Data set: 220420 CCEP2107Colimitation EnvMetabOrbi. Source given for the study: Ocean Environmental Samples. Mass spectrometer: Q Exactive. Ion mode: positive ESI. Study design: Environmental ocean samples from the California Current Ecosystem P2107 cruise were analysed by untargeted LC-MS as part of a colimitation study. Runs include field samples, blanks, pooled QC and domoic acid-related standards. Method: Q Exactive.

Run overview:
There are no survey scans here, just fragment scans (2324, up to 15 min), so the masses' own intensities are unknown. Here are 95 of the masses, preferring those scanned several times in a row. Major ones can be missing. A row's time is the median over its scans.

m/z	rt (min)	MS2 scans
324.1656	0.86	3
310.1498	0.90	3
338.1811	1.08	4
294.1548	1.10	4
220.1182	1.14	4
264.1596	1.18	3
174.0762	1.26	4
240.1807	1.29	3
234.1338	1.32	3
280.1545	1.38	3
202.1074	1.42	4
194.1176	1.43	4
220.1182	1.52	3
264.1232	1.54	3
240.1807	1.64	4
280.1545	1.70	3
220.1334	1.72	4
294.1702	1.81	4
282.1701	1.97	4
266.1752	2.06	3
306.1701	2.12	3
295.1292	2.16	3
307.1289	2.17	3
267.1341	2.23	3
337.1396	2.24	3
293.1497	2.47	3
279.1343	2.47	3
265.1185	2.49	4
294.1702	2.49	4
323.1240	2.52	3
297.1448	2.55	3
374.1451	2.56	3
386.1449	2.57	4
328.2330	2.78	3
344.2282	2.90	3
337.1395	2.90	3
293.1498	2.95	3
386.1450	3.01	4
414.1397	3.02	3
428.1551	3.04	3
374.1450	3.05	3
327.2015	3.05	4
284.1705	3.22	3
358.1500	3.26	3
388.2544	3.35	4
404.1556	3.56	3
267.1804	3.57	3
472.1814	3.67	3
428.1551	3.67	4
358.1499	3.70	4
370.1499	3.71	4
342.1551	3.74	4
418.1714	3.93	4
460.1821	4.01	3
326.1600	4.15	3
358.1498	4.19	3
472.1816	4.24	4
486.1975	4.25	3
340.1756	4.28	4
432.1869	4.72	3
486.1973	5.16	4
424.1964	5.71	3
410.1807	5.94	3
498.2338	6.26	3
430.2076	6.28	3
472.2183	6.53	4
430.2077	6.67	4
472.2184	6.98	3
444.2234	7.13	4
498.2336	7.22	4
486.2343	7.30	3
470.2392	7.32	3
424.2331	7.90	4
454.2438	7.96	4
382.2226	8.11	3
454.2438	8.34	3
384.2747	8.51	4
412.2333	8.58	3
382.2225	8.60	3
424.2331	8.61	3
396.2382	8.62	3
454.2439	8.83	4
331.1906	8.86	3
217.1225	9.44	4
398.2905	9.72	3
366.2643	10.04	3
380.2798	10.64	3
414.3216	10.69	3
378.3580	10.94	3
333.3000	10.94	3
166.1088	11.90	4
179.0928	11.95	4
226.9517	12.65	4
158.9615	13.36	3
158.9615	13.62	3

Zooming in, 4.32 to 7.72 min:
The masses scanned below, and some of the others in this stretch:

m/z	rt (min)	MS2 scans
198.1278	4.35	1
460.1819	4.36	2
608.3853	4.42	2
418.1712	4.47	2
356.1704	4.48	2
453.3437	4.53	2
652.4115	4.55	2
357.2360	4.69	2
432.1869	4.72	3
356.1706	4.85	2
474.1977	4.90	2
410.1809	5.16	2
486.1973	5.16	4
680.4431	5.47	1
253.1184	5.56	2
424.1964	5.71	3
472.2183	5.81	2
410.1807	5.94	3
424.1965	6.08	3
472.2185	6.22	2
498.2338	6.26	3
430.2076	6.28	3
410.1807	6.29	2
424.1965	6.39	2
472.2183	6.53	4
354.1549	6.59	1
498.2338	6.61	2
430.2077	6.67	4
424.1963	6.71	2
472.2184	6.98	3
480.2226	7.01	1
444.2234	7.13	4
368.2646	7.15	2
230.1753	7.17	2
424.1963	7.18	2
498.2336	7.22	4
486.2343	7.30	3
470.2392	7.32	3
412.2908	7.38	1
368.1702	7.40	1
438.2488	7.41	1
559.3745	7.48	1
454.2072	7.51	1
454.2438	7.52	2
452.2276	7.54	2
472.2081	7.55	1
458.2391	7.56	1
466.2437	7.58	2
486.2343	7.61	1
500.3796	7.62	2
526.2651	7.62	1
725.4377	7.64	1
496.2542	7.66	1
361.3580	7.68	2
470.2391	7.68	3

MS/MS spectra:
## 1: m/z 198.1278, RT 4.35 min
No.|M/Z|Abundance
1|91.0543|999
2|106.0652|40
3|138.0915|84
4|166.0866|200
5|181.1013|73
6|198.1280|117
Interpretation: The ion is C14H16N+. Class: Benzene and substituted derivatives.
Peak assignments: 91.0543 = C7H7+ (C7H9N lost); 106.0652 = C7H8N+ (C7H8 lost); 181.1013 = C14H13+ (NH3 lost); 198.1280 = precursor

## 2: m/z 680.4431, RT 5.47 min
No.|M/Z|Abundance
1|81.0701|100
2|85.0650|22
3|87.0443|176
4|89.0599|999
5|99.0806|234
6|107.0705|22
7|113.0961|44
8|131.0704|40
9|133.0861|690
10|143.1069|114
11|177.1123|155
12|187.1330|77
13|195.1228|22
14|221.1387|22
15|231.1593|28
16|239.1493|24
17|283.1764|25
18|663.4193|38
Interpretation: Ion C30H66NO15+, likely [M+NH4]+ of C30H62O15; structure open. Class: Organooxygen compounds.
Peak assignments: 81.0701 = C6H9+; 87.0443 = C4H7O2+; 89.0599 = C4H9O2+; 99.0806 = C6H11O+; 113.0961 = C7H13O+; 133.0861 = C6H13O3+; 143.1069 = C8H15O2+; 177.1123 = C8H17O4+; 187.1330 = C10H19O3+
Chance of each structure for C30H62O15 [M+NH4]+: CCC(COCCOCCOCCOCCO)(COCCOCCOCCOCCO)COCCOCCOCCOCCO (in silico): 0.10; OCCOCCOCCOCCOCCOCCOCCCCOCCOCCOCCOCCOCCOCCOCCO: 0.04; none of these: 0.86

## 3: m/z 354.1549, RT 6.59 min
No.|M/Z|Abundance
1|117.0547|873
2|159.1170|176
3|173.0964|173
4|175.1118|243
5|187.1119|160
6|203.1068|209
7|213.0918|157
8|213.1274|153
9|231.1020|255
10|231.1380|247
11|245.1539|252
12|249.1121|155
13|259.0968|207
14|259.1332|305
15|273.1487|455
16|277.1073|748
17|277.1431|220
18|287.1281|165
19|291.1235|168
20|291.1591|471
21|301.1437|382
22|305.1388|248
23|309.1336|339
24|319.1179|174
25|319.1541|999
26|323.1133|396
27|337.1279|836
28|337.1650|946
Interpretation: Ion C17H24NO7+, likely [M+NH4]+ of C17H20O7; structure open.
Peak assignments: 117.0547 = C5H9O3+; 159.1170 = C12H15+ (C5H9NO7 lost); 173.0964 = C12H13O+ (C5H11NO6 lost); 175.1118 = C12H15O+ (C5H9NO6 lost); 187.1119 = C13H15O+ (C4H9NO6 lost); 203.1068 = C13H15O2+ (C4H9NO5 lost); 213.0918 = C14H13O2+; 213.1274 = C15H17O+ (C2H7NO6 lost); 231.1020 = C14H15O3+ (C3H9NO4 lost); 231.1380 = C15H19O2+ (C2H5NO5 lost); 245.1539 = C16H21O2+ (CH3NO5 lost); 249.1121 = C14H17O4+ (C3H7NO3 lost); 259.0968 = C15H15O4+; 259.1332 = C16H19O3+ (CH5NO4 lost); 277.1073 = C15H17O5+ (C2H7NO2 lost); 277.1431 = C16H21O4+ (CH3NO3 lost); 291.1235 = C16H19O5+ (CH5NO2 lost); 309.1336 = C16H21O6+ (CH3NO lost); 319.1179 = C17H19O6+ (H2O + NH3 lost); 323.1133 = C16H19O7+ (CH5N lost); 337.1279 = C17H21O7+ (NH3 lost)

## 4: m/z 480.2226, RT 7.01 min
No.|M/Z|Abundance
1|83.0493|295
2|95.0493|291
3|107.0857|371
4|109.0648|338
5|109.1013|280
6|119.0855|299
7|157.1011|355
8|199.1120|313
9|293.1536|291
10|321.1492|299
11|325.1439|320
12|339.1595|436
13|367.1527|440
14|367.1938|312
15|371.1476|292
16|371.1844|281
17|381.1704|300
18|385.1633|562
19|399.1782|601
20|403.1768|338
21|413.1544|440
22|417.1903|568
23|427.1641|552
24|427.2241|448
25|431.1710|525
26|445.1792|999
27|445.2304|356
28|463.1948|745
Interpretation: Ion C24H34NO9+, likely [M+NH4]+ of C24H30O9; structure open.

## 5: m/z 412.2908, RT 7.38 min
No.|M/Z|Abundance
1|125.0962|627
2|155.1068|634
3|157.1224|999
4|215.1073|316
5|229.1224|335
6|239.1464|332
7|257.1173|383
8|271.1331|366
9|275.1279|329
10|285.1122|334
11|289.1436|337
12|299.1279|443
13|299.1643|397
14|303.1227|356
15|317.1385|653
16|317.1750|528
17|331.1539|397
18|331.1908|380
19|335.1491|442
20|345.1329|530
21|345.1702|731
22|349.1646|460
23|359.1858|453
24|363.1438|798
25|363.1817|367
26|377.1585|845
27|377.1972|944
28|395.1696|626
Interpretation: The ion is C19H42NO8+. A better scan would help confirm this. Some main peaks are unassigned, so the spectrum may be mixed.

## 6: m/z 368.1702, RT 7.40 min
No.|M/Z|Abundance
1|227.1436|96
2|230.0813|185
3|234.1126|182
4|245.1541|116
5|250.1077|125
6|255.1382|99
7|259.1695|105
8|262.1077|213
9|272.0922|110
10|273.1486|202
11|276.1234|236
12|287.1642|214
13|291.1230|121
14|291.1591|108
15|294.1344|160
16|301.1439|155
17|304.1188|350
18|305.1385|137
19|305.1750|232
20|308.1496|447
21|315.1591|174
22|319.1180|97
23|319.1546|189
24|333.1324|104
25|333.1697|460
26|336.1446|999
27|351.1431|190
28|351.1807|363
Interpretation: Ion C18H26NO7+, likely [M+H]+ of C18H25NO7; structure open.
Peak assignments: 227.1436 = C16H19O+ (C2H7NO6 lost); 234.1126 = C13H16NO3+ (C5H10O4 lost); 245.1541 = C16H21O2+ (C2H5NO5 lost); 250.1077 = C13H16NO4+ (C5H10O3 lost); 255.1382 = C17H19O2+; 259.1695 = C17H23O2+ (CH3NO5 lost); 262.1077 = C14H16NO4+ (C4H10O3 lost); 272.0922 = C15H14NO4+; 273.1486 = C17H21O3+ (CH5NO4 lost); 276.1234 = C15H18NO4+ (C3H8O3 lost); 291.1230 = C16H19O5+ (C2H7NO2 lost); 291.1591 = C17H23O4+ (CH3NO3 lost); 294.1344 = C15H20NO5+ (C3H6O2 lost); 304.1188 = C16H18NO5+; 305.1385 = C17H21O5+ (CH5NO2 lost); 308.1496 = C16H22NO5+ (C2H4O2 lost); 319.1180 = C17H19O6+; 336.1446 = C17H22NO6+ (CH4O lost); 351.1431 = C18H23O7+ (NH3 lost)

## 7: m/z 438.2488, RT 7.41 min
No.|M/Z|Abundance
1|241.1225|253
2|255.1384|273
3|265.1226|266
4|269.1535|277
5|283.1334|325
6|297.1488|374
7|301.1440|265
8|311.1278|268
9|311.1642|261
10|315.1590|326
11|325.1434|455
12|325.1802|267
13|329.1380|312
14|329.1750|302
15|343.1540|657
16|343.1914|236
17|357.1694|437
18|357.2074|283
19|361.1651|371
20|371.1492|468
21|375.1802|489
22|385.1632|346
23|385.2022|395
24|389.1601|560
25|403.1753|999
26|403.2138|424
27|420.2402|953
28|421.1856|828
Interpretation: The ion is C23H36NO7+.

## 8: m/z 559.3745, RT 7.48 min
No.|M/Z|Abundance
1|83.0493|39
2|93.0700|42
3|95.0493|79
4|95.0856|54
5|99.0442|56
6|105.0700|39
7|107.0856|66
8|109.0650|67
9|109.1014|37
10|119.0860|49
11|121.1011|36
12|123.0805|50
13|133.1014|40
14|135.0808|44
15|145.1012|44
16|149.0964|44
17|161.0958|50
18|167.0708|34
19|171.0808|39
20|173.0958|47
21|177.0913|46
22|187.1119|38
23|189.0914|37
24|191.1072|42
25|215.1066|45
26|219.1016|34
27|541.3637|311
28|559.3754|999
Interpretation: Ion formula probably C32H51N2O6+.
Peak assignments: 83.0493 = C5H7O+; 93.0700 = C7H9+; 95.0493 = C6H7O+; 95.0856 = C7H11+; 99.0442 = C5H7O2+; 105.0700 = C8H9+; 107.0856 = C8H11+; 109.0650 = C7H9O+; 109.1014 = C8H13+; 119.0860 = C9H11+; 121.1011 = C9H13+; 123.0805 = C8H11O+; 133.1014 = C10H13+; 135.0808 = C9H11O+; 145.1012 = C11H13+; 149.0964 = C10H13O+; 161.0958 = C11H13O+; 167.0708 = C9H11O3+; 171.0808 = C12H11O+; 173.0958 = C12H13O+; 177.0913 = C11H13O2+; 187.1119 = C13H15O+; 189.0914 = C12H13O2+; 191.1072 = C12H15O2+; 215.1066 = C14H15O2+; 219.1016 = C13H15O3+; 541.3637 = C32H49N2O5+ (H2O lost); 559.3754 = precursor

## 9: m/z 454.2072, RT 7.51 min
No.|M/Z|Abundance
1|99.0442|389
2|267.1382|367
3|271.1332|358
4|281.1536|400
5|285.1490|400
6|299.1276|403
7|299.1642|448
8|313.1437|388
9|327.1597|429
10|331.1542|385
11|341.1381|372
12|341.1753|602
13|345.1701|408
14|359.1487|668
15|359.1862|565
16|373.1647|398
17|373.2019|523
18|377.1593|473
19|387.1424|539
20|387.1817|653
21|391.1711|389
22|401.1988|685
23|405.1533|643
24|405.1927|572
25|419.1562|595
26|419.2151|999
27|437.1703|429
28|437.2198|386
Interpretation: Ion C22H32NO9+, likely [M+NH4]+ of C22H28O9; structure open.
Peak assignments: 99.0442 = C5H7O2+; 271.1332 = C17H19O3+ (C5H13NO6 lost); 281.1536 = C19H21O2+; 285.1490 = C18H21O3+ (C4H11NO6 lost); 299.1642 = C19H23O3+ (C3H9NO6 lost); 313.1437 = C19H21O4+; 327.1597 = C20H23O4+; 331.1542 = C19H23O5+ (C3H9NO4 lost); 341.1381 = C20H21O5+; 341.1753 = C21H25O4+; 345.1701 = C20H25O5+ (C2H7NO4 lost); 359.1487 = C20H23O6+; 359.1862 = C21H27O5+ (CH5NO4 lost); 373.1647 = C21H25O6+; 377.1593 = C20H25O7+ (C2H7NO2 lost)

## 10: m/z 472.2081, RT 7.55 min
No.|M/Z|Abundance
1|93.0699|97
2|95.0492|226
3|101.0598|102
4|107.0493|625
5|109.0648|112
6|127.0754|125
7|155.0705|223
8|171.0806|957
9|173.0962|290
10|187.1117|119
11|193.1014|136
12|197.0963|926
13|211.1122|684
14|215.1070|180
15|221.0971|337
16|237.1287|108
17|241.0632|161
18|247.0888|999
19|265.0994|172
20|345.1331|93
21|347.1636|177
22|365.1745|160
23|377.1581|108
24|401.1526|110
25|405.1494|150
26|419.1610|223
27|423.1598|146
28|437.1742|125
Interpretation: Ion formula probably C23H35ClNO7+.
Peak assignments: 93.0699 = C7H9+; 95.0492 = C6H7O+; 101.0598 = C5H9O2+; 107.0493 = C7H7O+; 109.0648 = C7H9O+; 127.0754 = C7H11O2+; 155.0705 = C8H11O3+; 171.0806 = C12H11O+; 173.0962 = C12H13O+; 187.1117 = C13H15O+; 193.1014 = C15H13+; 197.0963 = C14H13O+; 211.1122 = C15H15O+; 215.1070 = C14H15O2+; 221.0971 = C16H13O+; 237.1287 = C14H20ClN+•; 241.0632 = C12H14ClO3+; 247.0888 = C15H16ClO+; 265.0994 = C15H18ClO2+; 365.1745 = C20H28ClNO3+•; 401.1526 = C23H26ClO4+; 437.1742 = C23H30ClO6+ (H2O + NH3 lost)

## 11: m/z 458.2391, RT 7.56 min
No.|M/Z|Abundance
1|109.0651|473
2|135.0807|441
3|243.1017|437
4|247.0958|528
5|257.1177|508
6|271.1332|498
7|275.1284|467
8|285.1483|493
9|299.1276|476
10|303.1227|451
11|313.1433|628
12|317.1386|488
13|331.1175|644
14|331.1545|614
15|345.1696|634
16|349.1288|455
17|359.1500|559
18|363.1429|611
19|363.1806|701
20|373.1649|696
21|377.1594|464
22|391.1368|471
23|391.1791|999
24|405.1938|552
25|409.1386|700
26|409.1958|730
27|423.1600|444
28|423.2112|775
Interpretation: Ion C22H36NO9+, likely [M+NH4]+ of C22H32O9; structure open.

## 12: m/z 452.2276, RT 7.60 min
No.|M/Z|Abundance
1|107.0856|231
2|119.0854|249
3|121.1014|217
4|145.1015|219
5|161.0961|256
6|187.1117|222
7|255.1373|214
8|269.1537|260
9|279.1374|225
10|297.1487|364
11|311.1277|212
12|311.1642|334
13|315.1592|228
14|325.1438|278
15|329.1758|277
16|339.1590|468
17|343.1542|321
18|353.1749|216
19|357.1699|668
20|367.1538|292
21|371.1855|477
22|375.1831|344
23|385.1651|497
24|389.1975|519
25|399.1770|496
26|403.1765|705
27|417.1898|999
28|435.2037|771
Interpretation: Ion C23H34NO8+, likely [M+NH4]+ of C23H30O8; structure open.
Peak assignments: 107.0856 = C8H11+; 119.0854 = C9H11+; 121.1014 = C9H13+; 145.1015 = C11H13+; 161.0961 = C11H13O+; 187.1117 = C13H15O+; 255.1373 = C17H19O2+ (C6H15NO6 lost); 269.1537 = C18H21O2+ (C5H13NO6 lost); 311.1642 = C20H23O3+; 315.1592 = C19H23O4+ (C4H11NO4 lost); 325.1438 = C20H21O4+; 329.1758 = C20H25O4+ (C3H9NO4 lost); 339.1590 = C21H23O4+; 343.1542 = C20H23O5+; 353.1749 = C22H25O4+; 357.1699 = C21H25O5+; 367.1538 = C22H23O5+; 371.1855 = C22H27O5+; 385.1651 = C22H25O6+; 403.1765 = C22H27O7+

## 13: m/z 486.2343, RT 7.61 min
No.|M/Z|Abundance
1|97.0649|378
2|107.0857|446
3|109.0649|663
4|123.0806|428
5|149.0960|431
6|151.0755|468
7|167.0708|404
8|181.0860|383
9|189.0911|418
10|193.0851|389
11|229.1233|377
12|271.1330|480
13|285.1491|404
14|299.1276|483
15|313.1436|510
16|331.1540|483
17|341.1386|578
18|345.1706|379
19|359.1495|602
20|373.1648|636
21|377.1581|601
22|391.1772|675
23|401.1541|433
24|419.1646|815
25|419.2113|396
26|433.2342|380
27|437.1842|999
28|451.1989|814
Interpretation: The ion is C23H36NO10+.
Peak assignments: 97.0649 = C6H9O+; 107.0857 = C8H11+; 109.0649 = C7H9O+; 123.0806 = C8H11O+; 149.0960 = C10H13O+; 151.0755 = C9H11O2+; 167.0708 = C9H11O3+; 181.0860 = C10H13O3+; 189.0911 = C12H13O2+; 193.0851 = C11H13O3+; 229.1233 = C15H17O2+; 341.1386 = C20H21O5+; 345.1706 = C20H25O5+; 359.1495 = C20H23O6+; 373.1648 = C21H25O6+

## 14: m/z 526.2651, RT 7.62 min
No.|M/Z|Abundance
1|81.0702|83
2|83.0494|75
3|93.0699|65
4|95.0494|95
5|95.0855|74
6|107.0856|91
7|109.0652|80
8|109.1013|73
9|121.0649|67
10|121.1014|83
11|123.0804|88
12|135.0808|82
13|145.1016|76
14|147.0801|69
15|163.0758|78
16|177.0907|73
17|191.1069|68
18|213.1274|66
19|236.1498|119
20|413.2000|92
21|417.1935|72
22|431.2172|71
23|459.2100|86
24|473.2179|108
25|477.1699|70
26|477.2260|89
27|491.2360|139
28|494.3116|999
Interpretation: Ion formula probably C26H40NO10+. Some main peaks are unassigned, so the spectrum may be mixed.

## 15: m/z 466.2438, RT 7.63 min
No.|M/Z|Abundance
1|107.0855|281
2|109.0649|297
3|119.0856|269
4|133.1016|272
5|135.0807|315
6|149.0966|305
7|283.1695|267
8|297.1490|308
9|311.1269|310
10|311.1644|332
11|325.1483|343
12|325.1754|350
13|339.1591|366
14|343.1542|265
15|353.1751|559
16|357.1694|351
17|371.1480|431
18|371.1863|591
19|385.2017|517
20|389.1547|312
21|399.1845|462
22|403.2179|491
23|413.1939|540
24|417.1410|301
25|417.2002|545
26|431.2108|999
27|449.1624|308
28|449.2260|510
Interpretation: The ion is C24H36NO8+. A better scan would help confirm this.

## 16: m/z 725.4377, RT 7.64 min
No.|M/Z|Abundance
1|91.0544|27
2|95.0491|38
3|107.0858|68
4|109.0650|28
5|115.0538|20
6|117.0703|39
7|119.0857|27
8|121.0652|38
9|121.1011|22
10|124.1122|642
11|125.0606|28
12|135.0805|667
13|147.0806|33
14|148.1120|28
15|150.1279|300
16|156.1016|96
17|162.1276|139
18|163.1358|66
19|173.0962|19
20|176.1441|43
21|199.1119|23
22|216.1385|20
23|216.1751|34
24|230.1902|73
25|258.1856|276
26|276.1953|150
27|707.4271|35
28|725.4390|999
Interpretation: Ion formula probably C41H61N2O9+. This ion alone may not settle the call.
Peak assignments: 91.0544 = C7H7+; 95.0491 = C6H7O+; 107.0858 = C8H11+; 109.0650 = C7H9O+; 117.0703 = C9H9+; 119.0857 = C9H11+; 121.0652 = C8H9O+; 124.1122 = C8H14N+; 125.0606 = C7H9O2+; 135.0805 = C9H11O+; 147.0806 = C10H11O+; 148.1120 = C10H14N+; 150.1279 = C10H16N+; 156.1016 = C8H14NO2+; 162.1276 = C11H16N+; 176.1441 = C12H18N+; 216.1751 = C15H22N+; 230.1902 = C16H24N+; 258.1856 = C17H24NO+; 276.1953 = C17H26NO2+; 707.4271 = C41H59N2O8+ (H2O lost); 725.4390 = precursor

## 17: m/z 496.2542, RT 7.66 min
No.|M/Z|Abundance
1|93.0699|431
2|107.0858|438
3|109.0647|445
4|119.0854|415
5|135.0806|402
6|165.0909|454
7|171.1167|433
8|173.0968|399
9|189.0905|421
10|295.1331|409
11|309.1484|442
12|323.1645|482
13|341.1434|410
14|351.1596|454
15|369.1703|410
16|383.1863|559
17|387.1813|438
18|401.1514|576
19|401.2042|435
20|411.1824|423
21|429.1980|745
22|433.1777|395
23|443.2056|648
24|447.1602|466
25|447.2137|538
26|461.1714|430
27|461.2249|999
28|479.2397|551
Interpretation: Ion formula probably C25H38NO9+.
Peak assignments: 93.0699 = C7H9+; 107.0858 = C8H11+; 109.0647 = C7H9O+; 119.0854 = C9H11+; 135.0806 = C9H11O+; 165.0909 = C10H13O2+; 171.1167 = C13H15+; 173.0968 = C12H13O+; 189.0905 = C12H13O2+; 351.1596 = C22H23O4+; 369.1703 = C22H25O5+; 383.1863 = C23H27O5+; 387.1813 = C22H27O6+; 401.2042 = C19H31NO8+•; 443.2056 = C25H31O7+ (2 H2O + NH3 lost)

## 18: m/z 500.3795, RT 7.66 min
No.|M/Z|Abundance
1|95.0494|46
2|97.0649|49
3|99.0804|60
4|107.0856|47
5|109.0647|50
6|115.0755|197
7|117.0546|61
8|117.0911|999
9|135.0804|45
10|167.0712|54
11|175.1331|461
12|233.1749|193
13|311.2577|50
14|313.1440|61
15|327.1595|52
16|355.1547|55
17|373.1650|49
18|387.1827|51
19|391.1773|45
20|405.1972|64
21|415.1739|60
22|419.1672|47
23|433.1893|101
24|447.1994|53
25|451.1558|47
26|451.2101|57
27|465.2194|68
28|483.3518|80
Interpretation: [M+NH4]+ of C24H50O9; probably PPG (8), CC(O)COC(C)COC(C)COC(C)COC(C)COC(C)COC(C)COC(C)CO or a near isomer. Class: Organooxygen compounds.
Peak assignments: 95.0494 = C6H7O+; 97.0649 = C6H9O+; 99.0804 = C6H11O+; 107.0856 = C8H11+; 109.0647 = C7H9O+; 115.0755 = C6H11O2+; 117.0546 = C5H9O3+; 117.0911 = C6H13O2+; 135.0804 = C9H11O+; 167.0712 = C9H11O3+; 175.1331 = C9H19O3+; 233.1749 = C12H25O4+; 483.3518 = C24H51O9+ (NH3 lost)
Chance of each structure for C24H50O9 [M+NH4]+: PPG (8), CC(O)COC(C)COC(C)COC(C)COC(C)COC(C)COC(C)COC(C)CO: 0.21; none of these: 0.79

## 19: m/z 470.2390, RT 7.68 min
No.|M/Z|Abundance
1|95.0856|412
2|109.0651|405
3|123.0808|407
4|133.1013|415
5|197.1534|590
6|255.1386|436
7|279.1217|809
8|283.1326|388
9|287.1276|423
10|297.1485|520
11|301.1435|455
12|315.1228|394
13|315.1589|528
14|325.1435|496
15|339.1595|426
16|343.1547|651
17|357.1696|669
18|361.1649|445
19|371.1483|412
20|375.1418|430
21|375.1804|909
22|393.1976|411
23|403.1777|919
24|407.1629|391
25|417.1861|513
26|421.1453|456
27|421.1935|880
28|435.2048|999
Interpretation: Ion C23H36NO9+, likely [M+NH4]+ of C23H32O9; structure open.
Peak assignments: 95.0856 = C7H11+; 109.0651 = C7H9O+; 123.0808 = C8H11O+; 133.1013 = C10H13+; 197.1534 = C12H21O2+; 255.1386 = C17H19O2+; 325.1435 = C20H21O4+; 339.1595 = C21H23O4+; 343.1547 = C20H23O5+; 357.1696 = C21H25O5+; 361.1649 = C20H25O6+; 371.1483 = C21H23O6+; 375.1804 = C21H27O6+

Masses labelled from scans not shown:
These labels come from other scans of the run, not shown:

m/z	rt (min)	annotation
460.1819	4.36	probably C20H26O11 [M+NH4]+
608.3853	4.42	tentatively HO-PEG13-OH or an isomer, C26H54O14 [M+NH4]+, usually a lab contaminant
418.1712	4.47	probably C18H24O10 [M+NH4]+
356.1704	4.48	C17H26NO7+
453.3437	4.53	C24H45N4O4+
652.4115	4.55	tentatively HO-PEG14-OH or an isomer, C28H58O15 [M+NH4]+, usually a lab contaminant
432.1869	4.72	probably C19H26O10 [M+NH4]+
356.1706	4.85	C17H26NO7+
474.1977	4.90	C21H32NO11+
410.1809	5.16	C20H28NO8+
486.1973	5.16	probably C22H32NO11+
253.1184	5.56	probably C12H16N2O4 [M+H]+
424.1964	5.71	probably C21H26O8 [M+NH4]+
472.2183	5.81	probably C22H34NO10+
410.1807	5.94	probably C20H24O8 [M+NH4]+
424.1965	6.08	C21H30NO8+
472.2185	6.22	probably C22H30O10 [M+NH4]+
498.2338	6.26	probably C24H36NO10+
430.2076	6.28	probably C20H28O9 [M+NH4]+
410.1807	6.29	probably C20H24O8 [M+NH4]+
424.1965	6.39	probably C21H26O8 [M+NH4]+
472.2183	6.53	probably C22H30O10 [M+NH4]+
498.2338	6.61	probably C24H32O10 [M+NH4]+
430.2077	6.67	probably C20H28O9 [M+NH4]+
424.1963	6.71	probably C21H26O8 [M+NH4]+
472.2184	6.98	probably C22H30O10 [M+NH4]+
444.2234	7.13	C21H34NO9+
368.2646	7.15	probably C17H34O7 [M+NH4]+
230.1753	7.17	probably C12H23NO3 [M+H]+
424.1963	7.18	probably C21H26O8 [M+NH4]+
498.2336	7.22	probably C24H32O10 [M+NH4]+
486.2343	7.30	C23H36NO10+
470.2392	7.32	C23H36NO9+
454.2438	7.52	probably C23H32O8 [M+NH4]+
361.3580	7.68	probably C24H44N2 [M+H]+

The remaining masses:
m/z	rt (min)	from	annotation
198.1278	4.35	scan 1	C14H16N+
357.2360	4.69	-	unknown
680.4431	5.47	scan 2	probably C30H62O15 [M+NH4]+
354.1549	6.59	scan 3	probably C17H20O7 [M+NH4]+
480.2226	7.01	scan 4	probably C24H30O9 [M+NH4]+
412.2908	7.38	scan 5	probably C19H42NO8+ (the spectrum may be mixed)
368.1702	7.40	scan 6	probably C18H25NO7 [M+H]+
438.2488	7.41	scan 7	probably C23H36NO7+
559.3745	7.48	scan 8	tentatively C32H51N2O6+
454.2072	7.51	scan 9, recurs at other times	probably C22H28O9 [M+NH4]+ (perhaps background, or a peak's tail)
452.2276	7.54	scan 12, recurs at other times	probably C23H30O8 [M+NH4]+ (perhaps background, or a peak's tail)
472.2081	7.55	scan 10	tentatively C23H35ClNO7+
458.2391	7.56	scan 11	probably C22H32O9 [M+NH4]+
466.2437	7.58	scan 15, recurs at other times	probably C24H36NO8+ (perhaps background, or a peak's tail)
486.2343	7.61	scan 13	C23H36NO10+
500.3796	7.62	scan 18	likely PPG (8) or an isomer, C24H50O9 [M+NH4]+, usually a lab contaminant
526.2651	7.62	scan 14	tentatively C26H40NO10+ (the spectrum may be mixed)
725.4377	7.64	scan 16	tentatively C41H61N2O9+
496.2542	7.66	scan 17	tentatively C25H38NO9+
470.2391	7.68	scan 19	probably C23H32O9 [M+NH4]+